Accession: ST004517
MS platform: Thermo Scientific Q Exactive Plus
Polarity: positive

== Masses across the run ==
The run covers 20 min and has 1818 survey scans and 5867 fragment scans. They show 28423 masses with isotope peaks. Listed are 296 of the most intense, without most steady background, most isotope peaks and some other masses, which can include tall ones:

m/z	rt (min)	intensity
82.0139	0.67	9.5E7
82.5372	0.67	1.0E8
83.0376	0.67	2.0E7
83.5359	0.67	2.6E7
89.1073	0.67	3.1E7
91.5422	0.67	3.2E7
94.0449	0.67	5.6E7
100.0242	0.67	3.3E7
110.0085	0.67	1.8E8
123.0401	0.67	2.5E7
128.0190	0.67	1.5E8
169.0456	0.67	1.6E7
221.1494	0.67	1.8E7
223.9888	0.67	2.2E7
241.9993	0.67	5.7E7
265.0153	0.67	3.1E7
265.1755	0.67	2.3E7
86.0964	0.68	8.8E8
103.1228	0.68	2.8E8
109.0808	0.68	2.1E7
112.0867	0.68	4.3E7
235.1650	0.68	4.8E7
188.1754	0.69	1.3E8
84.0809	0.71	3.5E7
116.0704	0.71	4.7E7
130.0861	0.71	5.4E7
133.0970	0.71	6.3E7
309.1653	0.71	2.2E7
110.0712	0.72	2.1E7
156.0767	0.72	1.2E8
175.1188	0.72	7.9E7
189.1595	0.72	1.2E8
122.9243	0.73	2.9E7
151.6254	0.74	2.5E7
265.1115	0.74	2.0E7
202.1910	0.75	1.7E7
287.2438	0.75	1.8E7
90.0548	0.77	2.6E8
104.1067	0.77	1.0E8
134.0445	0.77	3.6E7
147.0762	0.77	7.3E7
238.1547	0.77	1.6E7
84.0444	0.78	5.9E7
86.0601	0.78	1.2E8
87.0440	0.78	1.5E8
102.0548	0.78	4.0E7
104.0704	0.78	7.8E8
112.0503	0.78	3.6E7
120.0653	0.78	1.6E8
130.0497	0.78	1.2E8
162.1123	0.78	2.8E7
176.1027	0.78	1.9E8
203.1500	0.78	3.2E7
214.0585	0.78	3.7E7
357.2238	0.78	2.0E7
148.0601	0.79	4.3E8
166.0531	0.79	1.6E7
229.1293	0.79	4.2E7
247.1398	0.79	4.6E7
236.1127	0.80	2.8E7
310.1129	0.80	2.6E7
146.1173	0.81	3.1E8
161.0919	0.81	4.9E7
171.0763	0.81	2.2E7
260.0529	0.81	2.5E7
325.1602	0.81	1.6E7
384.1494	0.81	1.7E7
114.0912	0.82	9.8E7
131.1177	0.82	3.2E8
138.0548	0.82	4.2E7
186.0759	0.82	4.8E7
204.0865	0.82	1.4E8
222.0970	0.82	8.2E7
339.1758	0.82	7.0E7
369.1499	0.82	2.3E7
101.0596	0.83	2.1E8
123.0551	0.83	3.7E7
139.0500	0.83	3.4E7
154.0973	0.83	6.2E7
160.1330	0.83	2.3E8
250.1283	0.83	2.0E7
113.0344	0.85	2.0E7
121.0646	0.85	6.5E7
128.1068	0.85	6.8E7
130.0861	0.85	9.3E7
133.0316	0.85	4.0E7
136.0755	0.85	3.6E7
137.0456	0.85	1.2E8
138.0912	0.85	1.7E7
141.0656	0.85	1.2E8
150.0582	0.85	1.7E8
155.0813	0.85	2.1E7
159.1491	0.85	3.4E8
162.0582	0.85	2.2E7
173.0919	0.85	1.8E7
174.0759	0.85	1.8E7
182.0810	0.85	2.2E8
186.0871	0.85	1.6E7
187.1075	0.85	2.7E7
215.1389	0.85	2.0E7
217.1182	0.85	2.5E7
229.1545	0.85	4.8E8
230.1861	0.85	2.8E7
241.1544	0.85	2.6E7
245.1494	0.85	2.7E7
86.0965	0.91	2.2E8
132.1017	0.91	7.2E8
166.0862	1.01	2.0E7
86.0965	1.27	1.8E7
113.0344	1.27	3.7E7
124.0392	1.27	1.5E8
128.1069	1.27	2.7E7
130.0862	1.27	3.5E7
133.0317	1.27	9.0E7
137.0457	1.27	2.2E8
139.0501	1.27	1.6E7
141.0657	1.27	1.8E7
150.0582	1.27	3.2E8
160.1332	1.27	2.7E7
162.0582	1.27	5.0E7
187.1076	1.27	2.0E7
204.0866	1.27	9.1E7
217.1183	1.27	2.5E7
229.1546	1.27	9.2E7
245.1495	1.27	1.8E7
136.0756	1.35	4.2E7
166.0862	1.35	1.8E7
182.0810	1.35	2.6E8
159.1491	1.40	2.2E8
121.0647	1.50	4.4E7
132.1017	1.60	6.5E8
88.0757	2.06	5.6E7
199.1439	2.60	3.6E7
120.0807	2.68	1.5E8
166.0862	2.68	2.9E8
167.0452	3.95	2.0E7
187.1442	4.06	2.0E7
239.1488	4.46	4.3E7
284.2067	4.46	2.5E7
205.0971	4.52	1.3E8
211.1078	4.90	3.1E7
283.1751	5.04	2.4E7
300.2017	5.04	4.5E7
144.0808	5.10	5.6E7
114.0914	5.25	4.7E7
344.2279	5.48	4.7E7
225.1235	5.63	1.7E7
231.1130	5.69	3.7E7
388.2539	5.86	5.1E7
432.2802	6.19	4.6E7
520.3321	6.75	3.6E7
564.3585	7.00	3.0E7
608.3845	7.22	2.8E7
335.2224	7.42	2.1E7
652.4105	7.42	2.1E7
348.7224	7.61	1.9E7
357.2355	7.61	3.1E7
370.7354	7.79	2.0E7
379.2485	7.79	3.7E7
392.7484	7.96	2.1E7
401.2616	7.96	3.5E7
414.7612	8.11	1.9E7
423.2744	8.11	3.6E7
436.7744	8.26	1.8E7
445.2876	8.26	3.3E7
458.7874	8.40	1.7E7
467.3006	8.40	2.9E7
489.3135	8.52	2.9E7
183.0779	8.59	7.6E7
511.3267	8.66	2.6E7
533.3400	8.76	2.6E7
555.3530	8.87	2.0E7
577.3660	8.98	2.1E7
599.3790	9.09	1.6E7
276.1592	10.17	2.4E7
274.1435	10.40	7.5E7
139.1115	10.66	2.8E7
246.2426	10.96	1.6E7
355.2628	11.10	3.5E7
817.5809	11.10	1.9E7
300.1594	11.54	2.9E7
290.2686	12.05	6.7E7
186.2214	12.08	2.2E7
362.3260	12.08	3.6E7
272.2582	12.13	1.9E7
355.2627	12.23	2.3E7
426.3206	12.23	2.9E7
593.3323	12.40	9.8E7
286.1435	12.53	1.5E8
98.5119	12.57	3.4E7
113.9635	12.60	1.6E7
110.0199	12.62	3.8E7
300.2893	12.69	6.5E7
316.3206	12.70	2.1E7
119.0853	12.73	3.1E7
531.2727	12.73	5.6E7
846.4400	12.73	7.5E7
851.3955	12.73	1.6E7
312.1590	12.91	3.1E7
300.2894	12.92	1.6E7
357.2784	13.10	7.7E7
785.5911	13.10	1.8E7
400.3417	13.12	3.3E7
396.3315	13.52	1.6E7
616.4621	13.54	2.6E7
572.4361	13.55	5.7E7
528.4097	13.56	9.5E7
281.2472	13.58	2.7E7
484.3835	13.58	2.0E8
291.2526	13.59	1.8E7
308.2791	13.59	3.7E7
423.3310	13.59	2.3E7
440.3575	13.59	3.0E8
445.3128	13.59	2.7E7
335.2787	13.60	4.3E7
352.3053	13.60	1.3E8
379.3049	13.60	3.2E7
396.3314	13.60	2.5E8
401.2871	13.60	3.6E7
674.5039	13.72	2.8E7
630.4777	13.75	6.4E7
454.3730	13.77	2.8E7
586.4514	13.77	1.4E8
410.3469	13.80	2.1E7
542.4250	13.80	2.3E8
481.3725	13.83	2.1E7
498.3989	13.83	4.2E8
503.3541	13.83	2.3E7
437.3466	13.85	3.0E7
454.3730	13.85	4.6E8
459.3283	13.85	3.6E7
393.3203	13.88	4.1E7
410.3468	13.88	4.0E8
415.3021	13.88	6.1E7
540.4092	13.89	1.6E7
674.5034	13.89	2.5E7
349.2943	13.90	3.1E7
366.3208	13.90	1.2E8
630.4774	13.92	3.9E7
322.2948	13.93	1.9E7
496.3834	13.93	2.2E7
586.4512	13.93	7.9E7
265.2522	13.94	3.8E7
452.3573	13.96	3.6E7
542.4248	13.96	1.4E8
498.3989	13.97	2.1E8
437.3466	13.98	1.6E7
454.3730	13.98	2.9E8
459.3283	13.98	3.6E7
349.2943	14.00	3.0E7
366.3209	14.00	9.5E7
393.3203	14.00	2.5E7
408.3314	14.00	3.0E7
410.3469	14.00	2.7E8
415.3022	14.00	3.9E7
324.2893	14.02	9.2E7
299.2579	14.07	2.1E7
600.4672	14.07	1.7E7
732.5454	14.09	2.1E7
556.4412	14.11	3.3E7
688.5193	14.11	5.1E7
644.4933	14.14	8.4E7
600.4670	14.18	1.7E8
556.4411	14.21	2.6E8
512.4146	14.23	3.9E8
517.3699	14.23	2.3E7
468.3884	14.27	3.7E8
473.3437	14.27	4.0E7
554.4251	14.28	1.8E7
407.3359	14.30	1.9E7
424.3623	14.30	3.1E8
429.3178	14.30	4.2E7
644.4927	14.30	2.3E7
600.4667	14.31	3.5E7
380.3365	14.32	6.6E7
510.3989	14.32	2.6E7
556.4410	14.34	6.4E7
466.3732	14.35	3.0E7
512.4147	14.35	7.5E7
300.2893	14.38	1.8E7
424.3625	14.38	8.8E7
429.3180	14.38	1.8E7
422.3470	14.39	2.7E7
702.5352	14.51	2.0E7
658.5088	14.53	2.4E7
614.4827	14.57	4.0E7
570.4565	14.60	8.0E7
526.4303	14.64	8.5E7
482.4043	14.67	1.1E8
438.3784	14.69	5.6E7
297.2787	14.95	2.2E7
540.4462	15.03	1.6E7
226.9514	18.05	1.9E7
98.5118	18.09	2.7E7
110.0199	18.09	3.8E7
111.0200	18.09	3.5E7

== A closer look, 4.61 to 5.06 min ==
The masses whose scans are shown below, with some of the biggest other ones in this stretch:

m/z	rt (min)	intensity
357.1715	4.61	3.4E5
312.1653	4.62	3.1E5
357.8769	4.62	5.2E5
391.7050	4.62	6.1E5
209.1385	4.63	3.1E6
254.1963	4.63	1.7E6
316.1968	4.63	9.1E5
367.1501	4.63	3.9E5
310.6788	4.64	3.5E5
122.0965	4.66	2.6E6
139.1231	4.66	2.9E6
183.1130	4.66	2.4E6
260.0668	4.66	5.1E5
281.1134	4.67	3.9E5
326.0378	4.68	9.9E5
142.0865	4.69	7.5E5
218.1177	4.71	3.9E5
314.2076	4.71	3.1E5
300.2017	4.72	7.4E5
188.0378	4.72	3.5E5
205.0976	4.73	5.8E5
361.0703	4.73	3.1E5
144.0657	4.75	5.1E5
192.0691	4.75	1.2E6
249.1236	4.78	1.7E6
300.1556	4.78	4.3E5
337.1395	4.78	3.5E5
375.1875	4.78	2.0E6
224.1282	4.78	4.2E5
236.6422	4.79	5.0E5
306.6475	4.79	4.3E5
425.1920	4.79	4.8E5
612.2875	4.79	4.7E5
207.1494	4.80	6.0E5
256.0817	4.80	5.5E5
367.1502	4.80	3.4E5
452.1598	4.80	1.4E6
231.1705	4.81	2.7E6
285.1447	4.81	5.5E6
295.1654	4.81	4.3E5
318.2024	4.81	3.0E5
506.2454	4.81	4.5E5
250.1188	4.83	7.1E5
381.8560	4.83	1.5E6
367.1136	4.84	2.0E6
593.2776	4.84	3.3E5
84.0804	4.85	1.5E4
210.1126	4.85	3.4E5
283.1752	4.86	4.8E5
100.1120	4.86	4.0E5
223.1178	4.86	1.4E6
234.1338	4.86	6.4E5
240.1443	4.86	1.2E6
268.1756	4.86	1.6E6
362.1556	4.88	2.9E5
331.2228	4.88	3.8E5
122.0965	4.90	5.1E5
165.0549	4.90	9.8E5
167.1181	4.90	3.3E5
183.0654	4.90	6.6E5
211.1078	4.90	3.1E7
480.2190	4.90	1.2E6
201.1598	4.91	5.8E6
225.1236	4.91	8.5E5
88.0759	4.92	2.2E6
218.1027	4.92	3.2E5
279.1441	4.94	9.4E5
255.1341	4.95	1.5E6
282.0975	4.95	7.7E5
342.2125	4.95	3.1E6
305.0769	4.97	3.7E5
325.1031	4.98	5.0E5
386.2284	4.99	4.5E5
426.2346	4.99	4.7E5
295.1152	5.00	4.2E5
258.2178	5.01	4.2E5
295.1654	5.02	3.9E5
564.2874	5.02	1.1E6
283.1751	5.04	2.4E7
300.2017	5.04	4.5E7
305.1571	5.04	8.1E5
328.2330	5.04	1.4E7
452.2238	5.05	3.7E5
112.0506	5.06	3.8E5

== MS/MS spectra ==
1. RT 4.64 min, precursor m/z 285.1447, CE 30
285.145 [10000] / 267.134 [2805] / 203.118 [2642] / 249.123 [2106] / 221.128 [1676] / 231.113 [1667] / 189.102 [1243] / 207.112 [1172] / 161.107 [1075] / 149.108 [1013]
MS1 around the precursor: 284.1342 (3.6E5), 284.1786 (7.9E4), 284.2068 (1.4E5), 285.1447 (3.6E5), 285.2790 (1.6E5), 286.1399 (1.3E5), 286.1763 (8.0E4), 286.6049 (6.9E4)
Likely formula C13H20N2O5 ([M+H]+, ion C13H21N2O5+).
Peak assignments: 149.108 = C9H13N2+ loss of C4H8O5; 161.107 = C10H13N2+ loss of C3H8O5; 189.102 = C11H13N2O+; 203.118 = C12H15N2O+; 207.112 = C11H15N2O2+ loss of C2H6O3; 221.128 = C12H17N2O2+ loss of CH2O2 + H2O; 231.113 = C13H15N2O2+ loss of 3 H2O; 249.123 = C13H17N2O3+ loss of 2 H2O; 267.134 = C13H19N2O4+ loss of H2O; 285.145 = C13H21N2O5+ precursor

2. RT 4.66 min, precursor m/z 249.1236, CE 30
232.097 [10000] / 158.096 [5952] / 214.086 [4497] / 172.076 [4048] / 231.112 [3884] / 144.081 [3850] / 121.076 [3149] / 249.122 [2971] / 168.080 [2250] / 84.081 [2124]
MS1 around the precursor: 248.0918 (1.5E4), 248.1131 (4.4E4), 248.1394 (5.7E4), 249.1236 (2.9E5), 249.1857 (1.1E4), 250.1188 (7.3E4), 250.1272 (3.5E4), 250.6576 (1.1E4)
Composition C13H17N2O3+; not identified further.
Peak assignments: 84.081 = C5H10N+ loss of C8H7NO3; 121.076 = C7H9N2+ loss of C6H8O3; 144.081 = C10H10N+ loss of C3H7NO3; 158.096 = C11H12N+ loss of C2H5NO3; 168.080 = C12H10N+; 172.076 = C11H10NO+ loss of C2H7NO2; 214.086 = C13H12NO2+ loss of H2O + NH3; 231.112 = C13H15N2O2+ loss of H2O; 232.097 = C13H14NO3+ loss of NH3; 249.122 = C13H17N2O3+ precursor

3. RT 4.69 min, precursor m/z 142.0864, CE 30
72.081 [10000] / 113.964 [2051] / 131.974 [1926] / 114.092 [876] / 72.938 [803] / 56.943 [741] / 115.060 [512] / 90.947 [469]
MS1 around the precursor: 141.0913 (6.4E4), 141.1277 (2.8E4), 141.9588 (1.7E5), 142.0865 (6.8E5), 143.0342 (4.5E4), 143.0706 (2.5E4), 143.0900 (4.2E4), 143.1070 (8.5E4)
Composition C7H12NO2+; not identified further.
Peak assignments: 72.081 = C4H10N+ loss of C3H2O2; 114.092 = C6H12NO+ loss of CO

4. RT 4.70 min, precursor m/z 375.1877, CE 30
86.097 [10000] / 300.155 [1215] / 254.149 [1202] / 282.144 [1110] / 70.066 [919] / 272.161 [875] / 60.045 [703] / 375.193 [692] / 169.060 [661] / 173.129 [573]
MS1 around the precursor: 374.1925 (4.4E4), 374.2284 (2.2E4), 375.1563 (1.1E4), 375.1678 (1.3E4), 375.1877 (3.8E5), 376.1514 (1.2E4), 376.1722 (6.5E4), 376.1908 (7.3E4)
Likely formula C15H26N4O7 ([M+H]+, ion C15H27N4O7+). Likely class: Polypeptides.
Peak assignments: 60.045 = C2H6NO+; 70.066 = C4H8N+; 86.097 = C5H12N+; 169.060 = C7H9N2O3+; 173.129 = C8H17N2O2+; 254.149 = C12H20N3O3+ loss of C3H7NO4; 272.161 = C12H22N3O4+ loss of C3H5NO3; 282.144 = C13H20N3O4+ loss of C2H7NO3; 300.155 = C13H22N3O5+ loss of C2H5NO2

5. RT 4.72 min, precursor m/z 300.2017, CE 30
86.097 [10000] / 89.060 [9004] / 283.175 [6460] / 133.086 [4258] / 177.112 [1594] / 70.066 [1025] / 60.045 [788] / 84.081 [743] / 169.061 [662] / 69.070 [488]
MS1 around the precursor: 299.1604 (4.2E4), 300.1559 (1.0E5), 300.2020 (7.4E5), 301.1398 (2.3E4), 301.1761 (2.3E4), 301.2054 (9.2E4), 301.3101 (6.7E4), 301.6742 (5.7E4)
Composition C12H30NO7+; not identified further. Likely class: Organooxygen compounds.
Peak assignments: 69.070 = C5H9+; 89.060 = C4H9O2+; 133.086 = C6H13O3+; 283.175 = C12H27O7+ loss of NH3

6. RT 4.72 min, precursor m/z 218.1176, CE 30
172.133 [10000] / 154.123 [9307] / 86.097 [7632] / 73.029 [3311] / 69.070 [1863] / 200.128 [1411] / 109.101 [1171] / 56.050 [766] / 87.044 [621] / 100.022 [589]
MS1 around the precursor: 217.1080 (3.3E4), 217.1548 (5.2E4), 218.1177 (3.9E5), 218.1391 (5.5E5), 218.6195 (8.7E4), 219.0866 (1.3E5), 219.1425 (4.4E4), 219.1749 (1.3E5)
Composition C13H16NO2+; not identified further. Another ion of the same compound would help confirm this. The spectrum may be mixed.

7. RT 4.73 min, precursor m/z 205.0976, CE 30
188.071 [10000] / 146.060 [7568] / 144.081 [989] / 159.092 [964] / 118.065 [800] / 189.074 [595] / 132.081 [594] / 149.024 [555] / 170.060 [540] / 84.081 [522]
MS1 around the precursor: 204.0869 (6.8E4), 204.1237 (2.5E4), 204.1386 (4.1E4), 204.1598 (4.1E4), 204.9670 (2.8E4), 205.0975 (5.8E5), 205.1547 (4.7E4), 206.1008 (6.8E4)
[M+H]+ of Tryptophan (C11H12N2O2); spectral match. NC(Cc1c[nH]c2ccccc12)C(=O)O Ambiguous: O=C(O)CNCc1c[nH]c2ccccc12 fits too. Compound class: Organoheterocyclic compounds / Indoles and derivatives.
Peak assignments: 118.065 = C8H8N+ loss of C3H5NO2; 132.081 = C9H10N+ loss of C2H3NO2; 144.081 = C10H10N+ loss of CH3NO2; 146.060 = C9H8NO+ loss of C2H5NO; 159.092 = C10H11N2+ loss of CH2O2; 170.060 = C11H8NO+ loss of H2O + NH3; 188.071 = C11H10NO2+ loss of NH3

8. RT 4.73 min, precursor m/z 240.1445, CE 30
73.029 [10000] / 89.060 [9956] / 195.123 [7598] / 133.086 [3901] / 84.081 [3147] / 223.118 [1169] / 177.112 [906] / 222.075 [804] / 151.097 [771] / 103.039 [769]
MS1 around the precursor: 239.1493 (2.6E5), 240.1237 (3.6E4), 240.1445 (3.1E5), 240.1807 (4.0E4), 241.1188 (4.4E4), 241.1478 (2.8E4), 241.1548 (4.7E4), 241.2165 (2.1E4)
Composition C9H22NO6+; not identified further. Likely class: Carboxylic acids and derivatives.
Peak assignments: 73.029 = C3H5O2+; 89.060 = C4H9O2+ loss of C5H13NO4; 103.039 = C4H7O3+; 133.086 = C6H13O3+ loss of C3H9NO3; 151.097 = C6H15O4+ loss of C3H7NO2; 177.112 = C8H17O4+ loss of CH5NO2; 195.123 = C8H19O5+ loss of CH3NO; 223.118 = C9H19O6+ loss of NH3

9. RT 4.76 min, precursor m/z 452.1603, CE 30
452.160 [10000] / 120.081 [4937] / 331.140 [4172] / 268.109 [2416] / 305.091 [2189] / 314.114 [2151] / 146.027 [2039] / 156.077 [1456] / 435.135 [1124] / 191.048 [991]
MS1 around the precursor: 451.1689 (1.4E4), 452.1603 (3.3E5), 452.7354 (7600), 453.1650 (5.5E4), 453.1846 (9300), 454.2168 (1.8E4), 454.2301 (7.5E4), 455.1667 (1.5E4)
Composition C19H26N5O6S+; not identified further.
Peak assignments: 120.081 = C8H10N+; 146.027 = C5H8NO2S+; 156.077 = C6H10N3O2+; 268.109 = C15H14N3O2+ loss of C4H12N2O4S; 331.140 = C16H19N4O4+ loss of C3H7NO2S; 435.135 = C19H23N4O6S+ loss of NH3; 452.160 = C19H26N5O6S+ precursor

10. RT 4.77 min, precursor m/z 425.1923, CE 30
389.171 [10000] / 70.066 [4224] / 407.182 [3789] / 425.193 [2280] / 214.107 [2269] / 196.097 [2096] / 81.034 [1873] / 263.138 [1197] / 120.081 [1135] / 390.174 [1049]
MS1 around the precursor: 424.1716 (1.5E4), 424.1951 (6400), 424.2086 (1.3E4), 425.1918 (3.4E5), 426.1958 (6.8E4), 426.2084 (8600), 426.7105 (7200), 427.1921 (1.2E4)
Likely formula C20H28N2O8 ([M+H]+, ion C20H29N2O8+). Likely class: Carboxylic acids and derivatives.
Possible structures for C20H28N2O8 [M+H]+ (probability): O=C(O)C(Cc1ccccc1)NC(=O)C1CCCN1CC(=O)C(O)C(O)C(O)CO (in silico): 0.10; O=C(O)C(Cc1ccccc1)NC(=O)C1CCCN1CC1(O)OC(CO)C(O)C1O (in silico): 0.09; other: 0.81
Peak assignments: 70.066 = C4H8N+; 81.034 = C5H5O+; 120.081 = C8H10N+; 196.097 = C10H14NO3+; 214.107 = C10H16NO4+; 263.138 = C14H19N2O3+ loss of C6H10O5; 389.171 = C20H25N2O6+ loss of 2 H2O; 407.182 = C20H27N2O7+ loss of H2O; 425.193 = C20H29N2O8+ precursor

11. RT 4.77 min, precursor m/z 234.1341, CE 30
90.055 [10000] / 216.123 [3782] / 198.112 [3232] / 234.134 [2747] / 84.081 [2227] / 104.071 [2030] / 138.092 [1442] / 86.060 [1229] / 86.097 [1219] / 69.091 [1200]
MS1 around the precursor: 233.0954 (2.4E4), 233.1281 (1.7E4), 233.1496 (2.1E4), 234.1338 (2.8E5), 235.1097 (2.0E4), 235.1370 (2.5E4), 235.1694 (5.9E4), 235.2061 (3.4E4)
Likely formula C10H19NO5 ([M+H]+, ion C10H20NO5+).
Possible structures for C10H19NO5 [M+H]+ (probability): CC(O)C(C)(C)C(O)C(=O)NCCC(=O)O: 0.17; other: 0.83
Peak assignments: 84.081 = C5H10N+ loss of C5H10O5; 86.060 = C4H8NO+ loss of C6H12O4; 86.097 = C5H12N+ loss of C5H8O5; 90.055 = C3H8NO2+ loss of C7H12O3; 104.071 = C4H10NO2+ loss of C6H10O3; 138.092 = C8H12NO+; 198.112 = C10H16NO3+ loss of 2 H2O; 216.123 = C10H18NO4+ loss of H2O; 234.134 = C10H20NO5+ precursor

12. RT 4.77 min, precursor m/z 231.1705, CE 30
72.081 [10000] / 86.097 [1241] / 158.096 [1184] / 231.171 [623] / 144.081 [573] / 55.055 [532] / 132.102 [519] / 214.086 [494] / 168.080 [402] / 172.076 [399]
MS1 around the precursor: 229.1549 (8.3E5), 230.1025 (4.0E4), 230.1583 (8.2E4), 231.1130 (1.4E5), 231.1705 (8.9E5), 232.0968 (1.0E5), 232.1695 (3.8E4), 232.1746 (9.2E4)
Likely formula C11H22N2O3 ([M+H]+, ion C11H23N2O3+). Likely class: Carboxylic acids and derivatives. A better scan would help confirm this.
Possible structures for C11H22N2O3 [M+H]+ (probability): Valylleucine, CC(C)CC(NC(=O)C(N)C(C)C)C(=O)O: 0.16; ValylIsoleucine, CCC(C)C(NC(=O)C(N)C(C)C)C(=O)O: 0.05; other: 0.79
Peak assignments: 55.055 = C4H7+ loss of C7H16N2O3; 72.081 = C4H10N+ loss of C7H13NO3; 86.097 = C5H12N+ loss of C6H11NO3; 132.102 = C6H14NO2+ loss of C5H9NO; 231.171 = C11H23N2O3+ precursor

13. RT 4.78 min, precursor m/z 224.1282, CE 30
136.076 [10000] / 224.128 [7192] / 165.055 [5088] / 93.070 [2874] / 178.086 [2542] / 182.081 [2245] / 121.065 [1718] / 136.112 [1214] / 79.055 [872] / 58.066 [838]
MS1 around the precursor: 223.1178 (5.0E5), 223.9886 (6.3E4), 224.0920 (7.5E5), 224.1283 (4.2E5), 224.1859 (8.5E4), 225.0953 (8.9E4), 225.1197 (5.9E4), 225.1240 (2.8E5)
Composition C12H18NO3+; not identified further.
Peak assignments: 58.066 = C3H8N+ loss of C9H10O3; 79.055 = C6H7+ loss of C6H11NO3; 93.070 = C7H9+ loss of C5H9NO3; 121.065 = C8H9O+ loss of C4H9NO2; 136.076 = C8H10NO+ loss of C4H8O2; 136.112 = C9H14N+ loss of C3H4O3; 165.055 = C9H9O3+ loss of C3H9N; 178.086 = C10H12NO2+ loss of C2H6O; 182.081 = C9H12NO3+ loss of C3H6; 224.128 = C12H18NO3+ precursor

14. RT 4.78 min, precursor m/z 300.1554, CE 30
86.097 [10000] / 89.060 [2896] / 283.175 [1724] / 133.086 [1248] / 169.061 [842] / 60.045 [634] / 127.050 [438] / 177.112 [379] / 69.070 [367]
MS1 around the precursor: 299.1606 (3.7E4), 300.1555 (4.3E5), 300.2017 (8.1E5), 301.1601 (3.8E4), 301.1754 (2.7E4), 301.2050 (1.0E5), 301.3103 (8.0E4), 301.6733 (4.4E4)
Comes out with scan 4, which has this ion among its fragments, so it may be a piece broken off in the ion source. Going by this scan only: Best ion formula, uncertain: C13H22N3O5+. Another ion of the same compound would help confirm this. The spectrum may be mixed.
Peak assignments: 60.045 = C2H6NO+; 86.097 = C5H12N+; 89.060 = C4H9O2+; 127.050 = C5H7N2O2+ loss of C8H15NO3; 133.086 = C6H13O3+ loss of C7H9N3O2; 169.061 = C7H9N2O3+ loss of C6H13NO2

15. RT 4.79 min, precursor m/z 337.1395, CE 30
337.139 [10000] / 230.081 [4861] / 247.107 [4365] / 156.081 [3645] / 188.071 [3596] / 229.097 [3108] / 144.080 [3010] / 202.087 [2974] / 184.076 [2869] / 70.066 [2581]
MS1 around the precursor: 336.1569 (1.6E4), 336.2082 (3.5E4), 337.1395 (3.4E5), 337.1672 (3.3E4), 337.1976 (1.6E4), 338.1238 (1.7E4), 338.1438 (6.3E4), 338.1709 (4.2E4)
Formula C16H20N2O6 ([M+H]+), rings plus double bonds: 8. No structure assigned.
Peak assignments: 70.066 = C4H8N+; 144.080 = C10H10N+ loss of C6H11NO6; 156.081 = C11H10N+ loss of C5H11NO6; 184.076 = C12H10NO+ loss of C4H11NO5; 188.071 = C11H10NO2+ loss of C5H11NO4; 202.087 = C12H12NO2+ loss of C4H9NO4; 229.097 = C13H13N2O2+ loss of C3H8O4; 230.081 = C13H12NO3+ loss of C3H9NO3; 247.107 = C13H15N2O3+ loss of C3H6O3; 337.139 = C16H21N2O6+ precursor

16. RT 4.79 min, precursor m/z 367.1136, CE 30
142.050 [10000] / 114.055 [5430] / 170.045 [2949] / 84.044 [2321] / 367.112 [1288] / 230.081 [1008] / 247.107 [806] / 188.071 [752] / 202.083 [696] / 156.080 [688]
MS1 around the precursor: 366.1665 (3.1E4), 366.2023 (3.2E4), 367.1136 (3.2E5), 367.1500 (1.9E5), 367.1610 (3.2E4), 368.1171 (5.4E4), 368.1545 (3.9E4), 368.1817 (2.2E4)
Best ion formula, uncertain: C16H19N2O8+.
Peak assignments: 84.044 = C4H6NO+; 114.055 = C5H8NO2+; 142.050 = C6H8NO3+; 156.080 = C11H10N+; 170.045 = C7H8NO4+ loss of C9H11NO4; 188.071 = C11H10NO2+ loss of C5H9NO6; 230.081 = C13H12NO3+ loss of C3H7NO5; 247.107 = C13H15N2O3+ loss of C3H4O5; 367.112 = C16H19N2O8+ precursor

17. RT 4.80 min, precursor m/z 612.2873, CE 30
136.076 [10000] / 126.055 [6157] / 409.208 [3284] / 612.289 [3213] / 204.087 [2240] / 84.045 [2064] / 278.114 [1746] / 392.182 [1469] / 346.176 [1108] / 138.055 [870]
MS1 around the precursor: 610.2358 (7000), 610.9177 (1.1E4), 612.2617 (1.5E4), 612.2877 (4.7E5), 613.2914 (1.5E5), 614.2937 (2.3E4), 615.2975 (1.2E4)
Precursor loses C8H13NO5 to 409.208. Fragments with one fitting formula: 136.076 C8H10NO+, 126.055 C6H8NO2+, 84.045 C4H6NO+.

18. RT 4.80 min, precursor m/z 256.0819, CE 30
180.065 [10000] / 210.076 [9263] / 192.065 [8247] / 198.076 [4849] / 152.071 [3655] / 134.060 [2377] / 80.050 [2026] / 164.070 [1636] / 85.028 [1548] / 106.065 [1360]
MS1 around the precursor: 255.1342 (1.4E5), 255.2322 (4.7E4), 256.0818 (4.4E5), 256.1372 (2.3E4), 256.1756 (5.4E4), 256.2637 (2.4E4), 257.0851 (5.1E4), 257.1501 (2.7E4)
Likely formula C11H13NO6 ([M+H]+, ion C11H14NO6+).
Peak assignments: 80.050 = C5H6N+ loss of C6H8O6; 85.028 = C4H5O2+ loss of C7H9NO4; 106.065 = C7H8N+ loss of C4H6O6; 134.060 = C8H8NO+ loss of C3H6O5; 152.071 = C8H10NO2+ loss of C3H4O4; 164.070 = C9H10NO2+ loss of C2H4O4; 180.065 = C9H10NO3+ loss of C2H4O3; 192.065 = C10H10NO3+ loss of CH2O2 + H2O; 198.076 = C9H12NO4+ loss of C2H2O2; 210.076 = C10H12NO4+ loss of CH2O2

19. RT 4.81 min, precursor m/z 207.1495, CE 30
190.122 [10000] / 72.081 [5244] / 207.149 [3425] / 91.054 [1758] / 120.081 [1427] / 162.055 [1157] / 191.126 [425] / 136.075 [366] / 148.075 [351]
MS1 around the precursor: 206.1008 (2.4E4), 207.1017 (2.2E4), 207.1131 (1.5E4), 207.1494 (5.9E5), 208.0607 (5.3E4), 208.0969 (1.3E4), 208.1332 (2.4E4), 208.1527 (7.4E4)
Likely formula C12H18N2O ([M+H]+, ion C12H19N2O+). Likely class: Benzene and substituted derivatives.
Possible structures for C12H18N2O [M+H]+ (probability): N-(4-aminobutyl)-2-phenylacetamide, NCCCCNC(=O)Cc1ccccc1 (in silico): 0.22; other: 0.78
Peak assignments: 72.081 = C4H10N+ loss of C8H9NO; 91.054 = C7H7+ loss of C5H12N2O; 120.081 = C8H10N+ loss of C4H9NO; 190.122 = C12H16NO+ loss of NH3; 207.149 = C12H19N2O+ precursor

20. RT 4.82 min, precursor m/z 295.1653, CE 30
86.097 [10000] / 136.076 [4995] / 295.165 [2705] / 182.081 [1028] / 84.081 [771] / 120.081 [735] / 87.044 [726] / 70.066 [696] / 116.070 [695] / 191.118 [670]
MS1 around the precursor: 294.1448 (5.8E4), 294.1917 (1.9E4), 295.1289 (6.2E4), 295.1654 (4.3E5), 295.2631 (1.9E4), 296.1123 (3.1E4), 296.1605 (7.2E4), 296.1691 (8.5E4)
[M+H]+ of C15H22N2O4: H-Leu-Tyr-OH, CC(C)CC(N)C(=O)NC(Cc1ccc(O)cc1)C(=O)O, or an isomer much like it. Likely class: Carboxylic acids and derivatives.
Possible structures for C15H22N2O4 [M+H]+ (probability): H-Leu-Tyr-OH, CC(C)CC(N)C(=O)NC(Cc1ccc(O)cc1)C(=O)O: 0.45; Ile-Tyr, CCC(C)C(N)C(=O)NC(Cc1ccc(O)cc1)C(=O)O: 0.07; other: 0.48
Peak assignments: 70.066 = C4H8N+; 84.081 = C5H10N+; 86.097 = C5H12N+; 87.044 = C4H7O2+; 116.070 = C5H10NO2+ loss of C10H13NO2; 120.081 = C8H10N+ loss of C7H13NO4; 136.076 = C8H10NO+ loss of C7H13NO3; 182.081 = C9H12NO3+ loss of C6H11NO; 191.118 = C11H15N2O+ loss of C4H8O3; 295.165 = C15H23N2O4+ precursor

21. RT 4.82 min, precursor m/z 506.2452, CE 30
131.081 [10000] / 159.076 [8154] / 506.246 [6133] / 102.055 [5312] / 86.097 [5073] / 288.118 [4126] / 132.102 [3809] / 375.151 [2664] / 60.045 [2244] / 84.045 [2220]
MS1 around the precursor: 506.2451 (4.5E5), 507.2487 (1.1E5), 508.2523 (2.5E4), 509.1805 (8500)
Best ion formula, uncertain: C20H36N5O10+.
Possible structures for C20H35N5O10 [M+H]+ (probability): CC(C)CC(NC(=O)C(NC(=O)C(CO)NC(=O)C(C)NC(=O)C(N)CC(=O)O)C(C)O)C(=O)O: 0.10; CCC(C)C(NC(=O)C(CO)NC(=O)C(CCC(=O)O)NC(=O)C(NC(=O)CN)C(C)O)C(=O)O: 0.06; CCC(C)C(N)C(=O)NC(C(=O)NCC(=O)NC(CO)C(=O)NC(CCC(=O)O)C(=O)O)C(C)O: 0.05; other: 0.79
Peak assignments: 60.045 = C2H6NO+; 84.045 = C4H6NO+; 86.097 = C5H12N+; 102.055 = C4H8NO2+; 131.081 = C5H11N2O2+; 132.102 = C6H14NO2+; 159.076 = C6H11N2O3+; 288.118 = C11H18N3O6+; 375.151 = C14H23N4O8+ loss of C6H13NO2; 506.246 = C20H36N5O10+ precursor

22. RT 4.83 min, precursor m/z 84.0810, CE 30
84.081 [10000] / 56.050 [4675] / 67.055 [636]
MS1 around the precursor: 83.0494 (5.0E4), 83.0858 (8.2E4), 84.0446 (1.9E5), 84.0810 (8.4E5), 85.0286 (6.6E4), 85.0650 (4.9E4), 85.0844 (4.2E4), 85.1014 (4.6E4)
Elutes with scan 11, whose fragments include this mass, so it may be a piece broken off in the ion source. Going by this scan only: Composition C5H10N+; not identified further. Possibly formed in the source.
Peak assignments: 56.050 = C3H6N+ loss of C2H4; 67.055 = C5H7+ loss of NH3; 84.081 = C5H10N+ precursor

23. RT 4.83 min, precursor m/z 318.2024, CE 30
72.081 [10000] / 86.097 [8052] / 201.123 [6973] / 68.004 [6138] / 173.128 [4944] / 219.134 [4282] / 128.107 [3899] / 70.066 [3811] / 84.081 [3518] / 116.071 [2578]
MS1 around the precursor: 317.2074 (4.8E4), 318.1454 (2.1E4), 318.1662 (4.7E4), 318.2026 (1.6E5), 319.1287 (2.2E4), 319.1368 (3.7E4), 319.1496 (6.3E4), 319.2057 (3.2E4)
Likely formula C14H27N3O5 ([M+H]+, ion C14H28N3O5+).
Possible structures for C14H27N3O5 [M+H]+ (probability): Val-Thr-Val, CC(C)C(N)C(=O)NC(C(=O)NC(C(=O)O)C(C)C)C(C)O: 0.25; other: 0.75
Peak assignments: 70.066 = C4H8N+; 72.081 = C4H10N+; 84.081 = C5H10N+; 86.097 = C5H12N+; 116.071 = C5H10NO2+; 128.107 = C7H14NO+ loss of C7H14N2O4; 173.128 = C8H17N2O2+ loss of C6H11NO3; 201.123 = C9H17N2O3+ loss of C5H11NO2; 219.134 = C9H19N2O4+ loss of C5H9NO

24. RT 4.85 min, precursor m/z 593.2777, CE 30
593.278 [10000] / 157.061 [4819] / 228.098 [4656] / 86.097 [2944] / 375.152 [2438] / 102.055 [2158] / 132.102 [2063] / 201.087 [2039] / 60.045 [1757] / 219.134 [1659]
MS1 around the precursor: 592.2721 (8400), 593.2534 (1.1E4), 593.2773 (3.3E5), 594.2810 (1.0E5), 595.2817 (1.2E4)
Fragments with one fitting formula: 157.061 C6H9N2O3+, 132.102 C6H14NO2+, 102.055 C4H8NO2+, 86.097 C5H12N+, 60.045 C2H6NO+.

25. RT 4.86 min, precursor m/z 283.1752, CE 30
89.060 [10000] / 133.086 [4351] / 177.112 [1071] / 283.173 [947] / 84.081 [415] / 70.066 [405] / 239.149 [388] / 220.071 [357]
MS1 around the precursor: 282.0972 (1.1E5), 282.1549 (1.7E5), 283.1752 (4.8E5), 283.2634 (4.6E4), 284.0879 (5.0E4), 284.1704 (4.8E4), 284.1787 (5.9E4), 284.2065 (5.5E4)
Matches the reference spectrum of Hexaethylene glycol. Formula C12H26O7, ion [M+H]+, structure OCCOCCOCCOCCOCCOCCO. Compound class: Organic oxygen compounds / Organooxygen compounds.
Peak assignments: 89.060 = C4H9O2+ loss of C8H18O5; 133.086 = C6H13O3+ loss of C6H14O4; 177.112 = C8H17O4+ loss of C4H10O3; 239.149 = C10H23O6+ loss of C2H4O; 283.173 = C12H27O7+ precursor

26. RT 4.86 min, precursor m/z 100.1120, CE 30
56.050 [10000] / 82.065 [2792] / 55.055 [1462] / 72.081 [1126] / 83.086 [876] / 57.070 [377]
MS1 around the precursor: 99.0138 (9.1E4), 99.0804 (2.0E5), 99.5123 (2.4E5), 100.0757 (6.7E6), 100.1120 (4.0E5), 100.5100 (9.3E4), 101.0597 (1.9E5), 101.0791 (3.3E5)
Likely formula C6H13N ([M+H]+, ion C6H14N+).
Possible structures for C6H13N [M+H]+ (probability): Cyclohexylamine, NC1CCCCC1: 0.44; other: 0.56
Peak assignments: 55.055 = C4H7+ loss of C2H7N; 56.050 = C3H6N+ loss of C3H8; 72.081 = C4H10N+ loss of C2H4; 83.086 = C6H11+ loss of NH3

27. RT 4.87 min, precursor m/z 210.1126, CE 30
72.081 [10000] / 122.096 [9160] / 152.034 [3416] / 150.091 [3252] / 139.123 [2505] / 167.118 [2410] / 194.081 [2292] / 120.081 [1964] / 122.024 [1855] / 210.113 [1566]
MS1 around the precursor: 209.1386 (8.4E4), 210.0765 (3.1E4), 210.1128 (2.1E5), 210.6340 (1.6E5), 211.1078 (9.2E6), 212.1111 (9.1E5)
Composition C11H16NO3+; not identified further.
Peak assignments: 72.081 = C4H10N+ loss of C7H6O3; 120.081 = C8H10N+ loss of C3H6O3; 122.024 = C6H4NO2+ loss of C5H12O; 122.096 = C8H12N+ loss of C3H4O3; 150.091 = C9H12NO+ loss of C2H4O2; 152.034 = C7H6NO3+ loss of C4H10; 194.081 = C10H12NO3+ loss of CH4; 210.113 = C11H16NO3+ precursor

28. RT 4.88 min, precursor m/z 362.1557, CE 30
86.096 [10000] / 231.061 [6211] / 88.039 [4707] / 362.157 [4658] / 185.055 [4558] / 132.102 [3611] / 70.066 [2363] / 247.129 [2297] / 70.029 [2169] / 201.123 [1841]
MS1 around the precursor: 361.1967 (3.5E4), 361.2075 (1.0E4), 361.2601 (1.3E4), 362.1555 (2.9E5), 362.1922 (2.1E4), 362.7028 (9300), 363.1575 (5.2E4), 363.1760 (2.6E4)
Likely formula C14H23N3O8 ([M+H]+, ion C14H24N3O8+).
Possible structures for C14H23N3O8 [M+H]+ (probability): Asp-Asp-Ile, CCC(C)C(NC(=O)C(CC(=O)O)NC(=O)C(N)CC(=O)O)C(=O)O: 0.12; Asp-Asp-Leu, CC(C)CC(NC(=O)C(CC(=O)O)NC(=O)C(N)CC(=O)O)C(=O)O: 0.11; other: 0.77
Peak assignments: 70.029 = C3H4NO+; 70.066 = C4H8N+; 86.096 = C5H12N+; 88.039 = C3H6NO2+; 132.102 = C6H14NO2+; 185.055 = C7H9N2O4+ loss of C7H15NO4; 201.123 = C9H17N2O3+ loss of C5H7NO5; 231.061 = C8H11N2O6+ loss of C6H13NO2; 247.129 = C10H19N2O5+ loss of C4H5NO3; 362.157 = C14H24N3O8+ precursor

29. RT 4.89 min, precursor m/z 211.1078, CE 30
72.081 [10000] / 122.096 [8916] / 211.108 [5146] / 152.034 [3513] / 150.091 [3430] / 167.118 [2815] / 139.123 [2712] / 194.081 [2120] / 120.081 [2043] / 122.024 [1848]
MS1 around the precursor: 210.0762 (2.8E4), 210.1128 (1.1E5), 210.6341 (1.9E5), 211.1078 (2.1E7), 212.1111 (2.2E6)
Likely formula C10H14N2O3 ([M+H]+, ion C10H15N2O3+).
Possible structures for C10H14N2O3 [M+H]+ (probability): NCCCCn1c(C=O)ccc1C(=O)O (in silico): 0.12; other: 0.88
Peak assignments: 72.081 = C4H10N+ loss of C6H5NO3; 120.081 = C8H10N+ loss of C2H5NO3; 122.024 = C6H4NO2+ loss of C4H11NO; 122.096 = C8H12N+ loss of C2H3NO3; 139.123 = C8H15N2+ loss of C2O3; 150.091 = C9H12NO+ loss of CH3NO2; 152.034 = C7H6NO3+ loss of C3H9N; 167.118 = C9H15N2O+ loss of CO2; 194.081 = C10H12NO3+ loss of NH3; 211.108 = C10H15N2O3+ precursor

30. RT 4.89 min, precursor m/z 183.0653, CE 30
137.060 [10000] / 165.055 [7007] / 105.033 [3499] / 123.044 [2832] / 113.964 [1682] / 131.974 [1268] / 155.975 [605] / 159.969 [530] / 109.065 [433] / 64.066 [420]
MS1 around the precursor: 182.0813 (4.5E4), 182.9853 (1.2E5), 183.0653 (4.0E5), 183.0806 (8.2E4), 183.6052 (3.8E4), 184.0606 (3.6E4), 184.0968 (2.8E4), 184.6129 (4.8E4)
Tentatively 3,5-Dihydroxyphenylpropionoic acid, O=C(O)CCc1cc(O)cc(O)c1 (C9H10O4, [M+H]+).
Possible structures for C9H10O4 [M+H]+ (probability): 3,5-Dihydroxyphenylpropionoic acid, O=C(O)CCc1cc(O)cc(O)c1: 0.60; other: 0.40
Peak assignments: 105.033 = C7H5O+ loss of C2H6O3; 109.065 = C7H9O+ loss of C2H2O3; 123.044 = C7H7O2+ loss of C2H4O2; 137.060 = C8H9O2+ loss of CH2O2; 165.055 = C9H9O3+ loss of H2O

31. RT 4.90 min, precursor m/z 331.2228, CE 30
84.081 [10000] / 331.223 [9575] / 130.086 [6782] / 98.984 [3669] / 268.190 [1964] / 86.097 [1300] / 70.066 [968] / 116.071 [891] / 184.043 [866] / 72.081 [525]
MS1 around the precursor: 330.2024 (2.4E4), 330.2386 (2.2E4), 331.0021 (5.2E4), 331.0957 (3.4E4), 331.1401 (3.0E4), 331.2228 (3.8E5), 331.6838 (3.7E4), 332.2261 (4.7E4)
Likely formula C16H30N2O5 ([M+H]+, ion C16H31N2O5+).
Possible structures for C16H30N2O5 [M+H]+ (probability): NCCCCC(NC(=O)CCCCCCCCC(=O)O)C(=O)O (in silico): 0.07; NC(CCCCNC(=O)CCCCCCCCC(=O)O)C(=O)O (in silico): 0.05; other: 0.88
Peak assignments: 70.066 = C4H8N+; 72.081 = C4H10N+; 84.081 = C5H10N+; 86.097 = C5H12N+; 116.071 = C5H10NO2+; 130.086 = C6H12NO2+; 268.190 = C15H26NO3+ loss of CH5NO2; 331.223 = C16H31N2O5+ precursor

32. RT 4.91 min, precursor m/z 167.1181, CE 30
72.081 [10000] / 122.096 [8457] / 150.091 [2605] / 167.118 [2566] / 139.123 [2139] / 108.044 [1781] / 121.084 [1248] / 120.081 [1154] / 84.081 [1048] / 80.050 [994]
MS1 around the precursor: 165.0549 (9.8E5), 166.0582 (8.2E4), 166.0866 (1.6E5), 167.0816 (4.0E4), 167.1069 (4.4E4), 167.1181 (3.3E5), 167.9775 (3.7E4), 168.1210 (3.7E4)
Comes out with scan 29, which has this ion among its fragments, so it may be a piece formed before the scan. From this scan alone: Composition C9H15N2O+; not identified further. Possibly formed in the source.
Peak assignments: 72.081 = C4H10N+ loss of C5H5NO; 80.050 = C5H6N+ loss of C4H9NO; 84.081 = C5H10N+ loss of C4H5NO; 108.044 = C6H6NO+ loss of C3H9N; 120.081 = C8H10N+ loss of CH5NO; 122.096 = C8H12N+ loss of CH3NO; 139.123 = C8H15N2+ loss of CO; 150.091 = C9H12NO+ loss of NH3; 167.118 = C9H15N2O+ precursor

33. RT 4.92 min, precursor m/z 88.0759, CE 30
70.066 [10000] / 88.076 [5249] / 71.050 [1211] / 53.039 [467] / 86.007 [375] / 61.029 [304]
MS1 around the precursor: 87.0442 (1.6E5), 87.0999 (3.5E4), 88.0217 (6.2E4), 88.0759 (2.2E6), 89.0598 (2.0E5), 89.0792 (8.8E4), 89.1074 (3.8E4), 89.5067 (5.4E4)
Likely formula C4H9NO ([M+H]+, ion C4H10NO+).
Possible structures for C4H9NO [M+H]+ (probability): 3-iminobutan-2-ol, CC(=N)C(C)O: 0.13; 4-iminobutan-2-ol, CC(O)CC=N: 0.08; 4-iminobutan-1-ol, N=CCCCO: 0.05; other: 0.74
Peak assignments: 53.039 = C4H5+ loss of H2O + NH3; 70.066 = C4H8N+ loss of H2O; 71.050 = C4H7O+ loss of NH3; 88.076 = C4H10NO+ precursor

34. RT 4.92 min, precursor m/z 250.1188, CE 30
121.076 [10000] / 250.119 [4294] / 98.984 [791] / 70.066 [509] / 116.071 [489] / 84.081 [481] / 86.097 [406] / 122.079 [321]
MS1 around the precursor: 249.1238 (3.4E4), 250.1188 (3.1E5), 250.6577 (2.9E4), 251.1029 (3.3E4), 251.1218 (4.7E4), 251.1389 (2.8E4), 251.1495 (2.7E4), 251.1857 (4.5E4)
Best ion formula, uncertain: C12H16N3O3+.
Peak assignments: 70.066 = C4H8N+ loss of C8H8N2O3; 84.081 = C5H10N+ loss of C7H6N2O3; 86.097 = C5H12N+ loss of C7H4N2O3; 116.071 = C5H10NO2+ loss of C7H6N2O; 121.076 = C7H9N2+ loss of C5H7NO3; 250.119 = C12H16N3O3+ precursor

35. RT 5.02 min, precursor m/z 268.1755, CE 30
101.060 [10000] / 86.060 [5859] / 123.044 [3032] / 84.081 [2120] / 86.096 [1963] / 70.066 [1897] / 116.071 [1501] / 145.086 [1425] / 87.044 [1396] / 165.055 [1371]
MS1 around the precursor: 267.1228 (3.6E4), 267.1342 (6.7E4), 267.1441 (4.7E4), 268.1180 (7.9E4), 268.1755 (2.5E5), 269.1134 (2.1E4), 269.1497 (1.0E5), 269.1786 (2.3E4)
Composition C11H26NO6+; not identified further.
Peak assignments: 87.044 = C4H7O2+; 101.060 = C5H9O2+; 123.044 = C7H7O2+; 145.086 = C7H13O3+

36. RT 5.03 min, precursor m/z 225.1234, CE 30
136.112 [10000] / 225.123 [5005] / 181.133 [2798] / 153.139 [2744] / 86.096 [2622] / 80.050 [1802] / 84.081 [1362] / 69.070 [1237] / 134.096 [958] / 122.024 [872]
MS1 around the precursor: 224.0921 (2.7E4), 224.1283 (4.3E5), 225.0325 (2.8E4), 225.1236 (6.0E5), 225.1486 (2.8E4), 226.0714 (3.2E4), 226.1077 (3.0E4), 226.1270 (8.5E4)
Composition C11H17N2O3+; not identified further.
Peak assignments: 69.070 = C5H9+ loss of C6H8N2O3; 80.050 = C5H6N+ loss of C6H11NO3; 84.081 = C5H10N+ loss of C6H7NO3; 86.096 = C5H12N+ loss of C6H5NO3; 122.024 = C6H4NO2+ loss of C5H13NO; 134.096 = C9H12N+ loss of C2H5NO3; 136.112 = C9H14N+ loss of C2H3NO3; 153.139 = C9H17N2+ loss of C2O3; 181.133 = C10H17N2O+ loss of CO2; 225.123 = C11H17N2O3+ precursor

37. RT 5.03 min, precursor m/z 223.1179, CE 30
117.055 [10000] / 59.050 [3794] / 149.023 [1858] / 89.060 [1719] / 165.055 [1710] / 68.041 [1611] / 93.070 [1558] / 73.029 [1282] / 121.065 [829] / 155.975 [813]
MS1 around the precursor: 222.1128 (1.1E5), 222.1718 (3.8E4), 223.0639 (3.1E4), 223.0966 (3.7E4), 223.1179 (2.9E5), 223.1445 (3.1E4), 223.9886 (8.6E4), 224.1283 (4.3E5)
Likely formula C9H18O6 ([M+H]+, ion C9H19O6+).
Possible structures for C9H18O6 [M+H]+ (probability): methyl 2-[2-[2-(2-hydroxyethoxy)ethoxy]ethoxy]acetate, COC(=O)COCCOCCOCCO: 0.09; 2-[2-(2-hydroxyethoxy)ethoxy]ethyl 2-methoxyacetate, COCC(=O)OCCOCCOCCO: 0.04; other: 0.87
Peak assignments: 59.050 = C3H7O+ loss of C6H12O5; 73.029 = C3H5O2+ loss of C6H14O4; 89.060 = C4H9O2+ loss of C5H10O4; 93.070 = C7H9+; 117.055 = C5H9O3+ loss of C4H10O3; 121.065 = C8H9O+

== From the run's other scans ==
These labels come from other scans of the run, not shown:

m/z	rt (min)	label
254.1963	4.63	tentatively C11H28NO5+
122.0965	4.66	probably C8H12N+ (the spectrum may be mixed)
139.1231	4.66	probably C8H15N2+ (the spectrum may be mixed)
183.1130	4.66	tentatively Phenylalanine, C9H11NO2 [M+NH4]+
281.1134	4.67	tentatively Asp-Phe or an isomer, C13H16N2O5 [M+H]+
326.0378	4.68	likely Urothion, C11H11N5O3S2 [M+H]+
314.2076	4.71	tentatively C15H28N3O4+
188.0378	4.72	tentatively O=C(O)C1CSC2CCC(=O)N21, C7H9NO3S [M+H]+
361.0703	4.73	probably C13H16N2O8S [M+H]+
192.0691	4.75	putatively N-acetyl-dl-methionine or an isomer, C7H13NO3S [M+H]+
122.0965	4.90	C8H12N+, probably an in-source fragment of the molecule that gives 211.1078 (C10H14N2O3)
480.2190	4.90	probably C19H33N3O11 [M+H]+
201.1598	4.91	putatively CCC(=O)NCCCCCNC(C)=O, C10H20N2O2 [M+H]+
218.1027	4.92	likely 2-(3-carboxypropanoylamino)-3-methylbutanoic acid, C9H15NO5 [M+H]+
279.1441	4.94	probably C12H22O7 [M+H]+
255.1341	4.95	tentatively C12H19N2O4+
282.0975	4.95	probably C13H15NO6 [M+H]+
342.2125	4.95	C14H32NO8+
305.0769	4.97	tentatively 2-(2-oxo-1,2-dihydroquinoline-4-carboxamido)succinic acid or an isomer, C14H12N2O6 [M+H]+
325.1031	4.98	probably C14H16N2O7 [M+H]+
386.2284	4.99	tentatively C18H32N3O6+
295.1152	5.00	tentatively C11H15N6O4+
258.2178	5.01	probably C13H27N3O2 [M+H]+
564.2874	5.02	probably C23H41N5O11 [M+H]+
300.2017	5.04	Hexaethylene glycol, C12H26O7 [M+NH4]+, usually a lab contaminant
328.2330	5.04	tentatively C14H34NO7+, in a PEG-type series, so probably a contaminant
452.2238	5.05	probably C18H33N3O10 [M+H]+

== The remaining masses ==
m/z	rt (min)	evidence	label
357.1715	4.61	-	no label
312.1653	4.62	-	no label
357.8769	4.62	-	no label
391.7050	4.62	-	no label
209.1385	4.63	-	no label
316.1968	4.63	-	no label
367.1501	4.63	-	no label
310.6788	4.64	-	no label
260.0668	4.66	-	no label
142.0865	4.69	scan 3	C7H12NO2+
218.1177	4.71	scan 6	probably C13H16NO2+ (the spectrum may be mixed)
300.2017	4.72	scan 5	C12H30NO7+
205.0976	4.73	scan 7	putatively Tryptophan or an isomer, C11H12N2O2 [M+H]+
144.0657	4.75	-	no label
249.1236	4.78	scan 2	C13H17N2O3+
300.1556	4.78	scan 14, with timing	C13H22N3O5+, probably an in-source fragment of the molecule that gives 375.1875 (C15H26N4O7)
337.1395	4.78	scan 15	probably C16H20N2O6 [M+H]+
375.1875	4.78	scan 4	probably C15H26N4O7 [M+H]+
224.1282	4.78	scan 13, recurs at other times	C12H18NO3+ (perhaps background, or a peak's tail)
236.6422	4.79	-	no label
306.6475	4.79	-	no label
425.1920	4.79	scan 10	probably C20H28N2O8 [M+H]+
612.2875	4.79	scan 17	no label
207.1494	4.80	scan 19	probably C12H18N2O [M+H]+
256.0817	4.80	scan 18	probably C11H13NO6 [M+H]+
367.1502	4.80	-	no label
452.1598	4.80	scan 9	C19H26N5O6S+
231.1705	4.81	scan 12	probably C11H22N2O3 [M+H]+
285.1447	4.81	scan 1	probably C13H20N2O5 [M+H]+
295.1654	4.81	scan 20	H-Leu-Tyr-OH or an isomer, C15H22N2O4 [M+H]+
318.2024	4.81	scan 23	probably C14H27N3O5 [M+H]+
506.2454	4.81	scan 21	tentatively C20H36N5O10+
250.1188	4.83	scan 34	tentatively C12H16N3O3+
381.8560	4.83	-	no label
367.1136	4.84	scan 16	tentatively C16H19N2O8+
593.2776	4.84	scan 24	no label
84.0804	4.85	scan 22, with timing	C5H10N+, probably an in-source fragment of the molecule that gives 234.1338 (C10H19NO5)
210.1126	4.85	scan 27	C11H16NO3+
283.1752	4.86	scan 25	putatively Hexaethylene glycol, C12H26O7 [M+H]+, usually a lab contaminant
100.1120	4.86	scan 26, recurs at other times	probably C6H13N [M+H]+ (perhaps background, or a peak's tail)
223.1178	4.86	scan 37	probably C9H18O6 [M+H]+
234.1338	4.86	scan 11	probably C10H19NO5 [M+H]+
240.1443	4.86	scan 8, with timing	probably [M+NH4]+ of the molecule that gives 223.1178 (C9H18O6)
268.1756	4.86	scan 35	C11H26NO6+
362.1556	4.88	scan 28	probably C14H23N3O8 [M+H]+
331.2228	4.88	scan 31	probably C16H30N2O5 [M+H]+
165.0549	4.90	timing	probably [M+H-H2O]+ of the molecule that gives 183.0654 (tentatively 3,5-Dihydroxyphenylpropionoic acid)
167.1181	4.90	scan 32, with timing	C9H15N2O+, probably an in-source fragment of the molecule that gives 211.1078 (C10H14N2O3)
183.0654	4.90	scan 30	tentatively 3,5-Dihydroxyphenylpropionoic acid, C9H10O4 [M+H]+
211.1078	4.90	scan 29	probably C10H14N2O3 [M+H]+
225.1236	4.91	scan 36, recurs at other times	C11H17N2O3+ (perhaps background, or a peak's tail)
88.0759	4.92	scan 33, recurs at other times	probably C4H9NO [M+H]+ (perhaps background, or a peak's tail)
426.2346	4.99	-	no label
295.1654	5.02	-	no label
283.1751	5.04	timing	probably [M+H]+ of the molecule that gives 300.2017 (Hexaethylene glycol), usually a lab contaminant
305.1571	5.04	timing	probably [M+Na]+ of the molecule that gives 300.2017 (Hexaethylene glycol), usually a lab contaminant
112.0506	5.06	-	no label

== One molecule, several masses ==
- At 4.78 min, 2 masses probably come from one molecule, C15H26N4O7: 375.1875 [M+H]+ and 300.1556 fragment.
- At 4.86 min, 2 masses probably come from one molecule, C9H18O6: 223.1178 [M+H]+ and 240.1443 [M+NH4]+.
- At 4.86 min, 2 masses probably come from one molecule, C10H19NO5: 234.1338 [M+H]+ and 84.0804 fragment.
- At 4.90 min, 2 masses probably come from one molecule, tentatively 3,5-Dihydroxyphenylpropionoic acid (C9H10O4): 183.0654 [M+H]+ and 165.0549 [M+H-H2O]+.
- At 4.90 min, 3 masses probably come from one molecule, C10H14N2O3: 211.1078 [M+H]+, 122.0965 fragment and 167.1181 fragment.
- At 5.04 min, 3 masses probably come from one molecule, Hexaethylene glycol (C12H26O7), usually a lab contaminant: 300.2017 [M+NH4]+, 283.1751 [M+H]+ and 305.1571 [M+Na]+.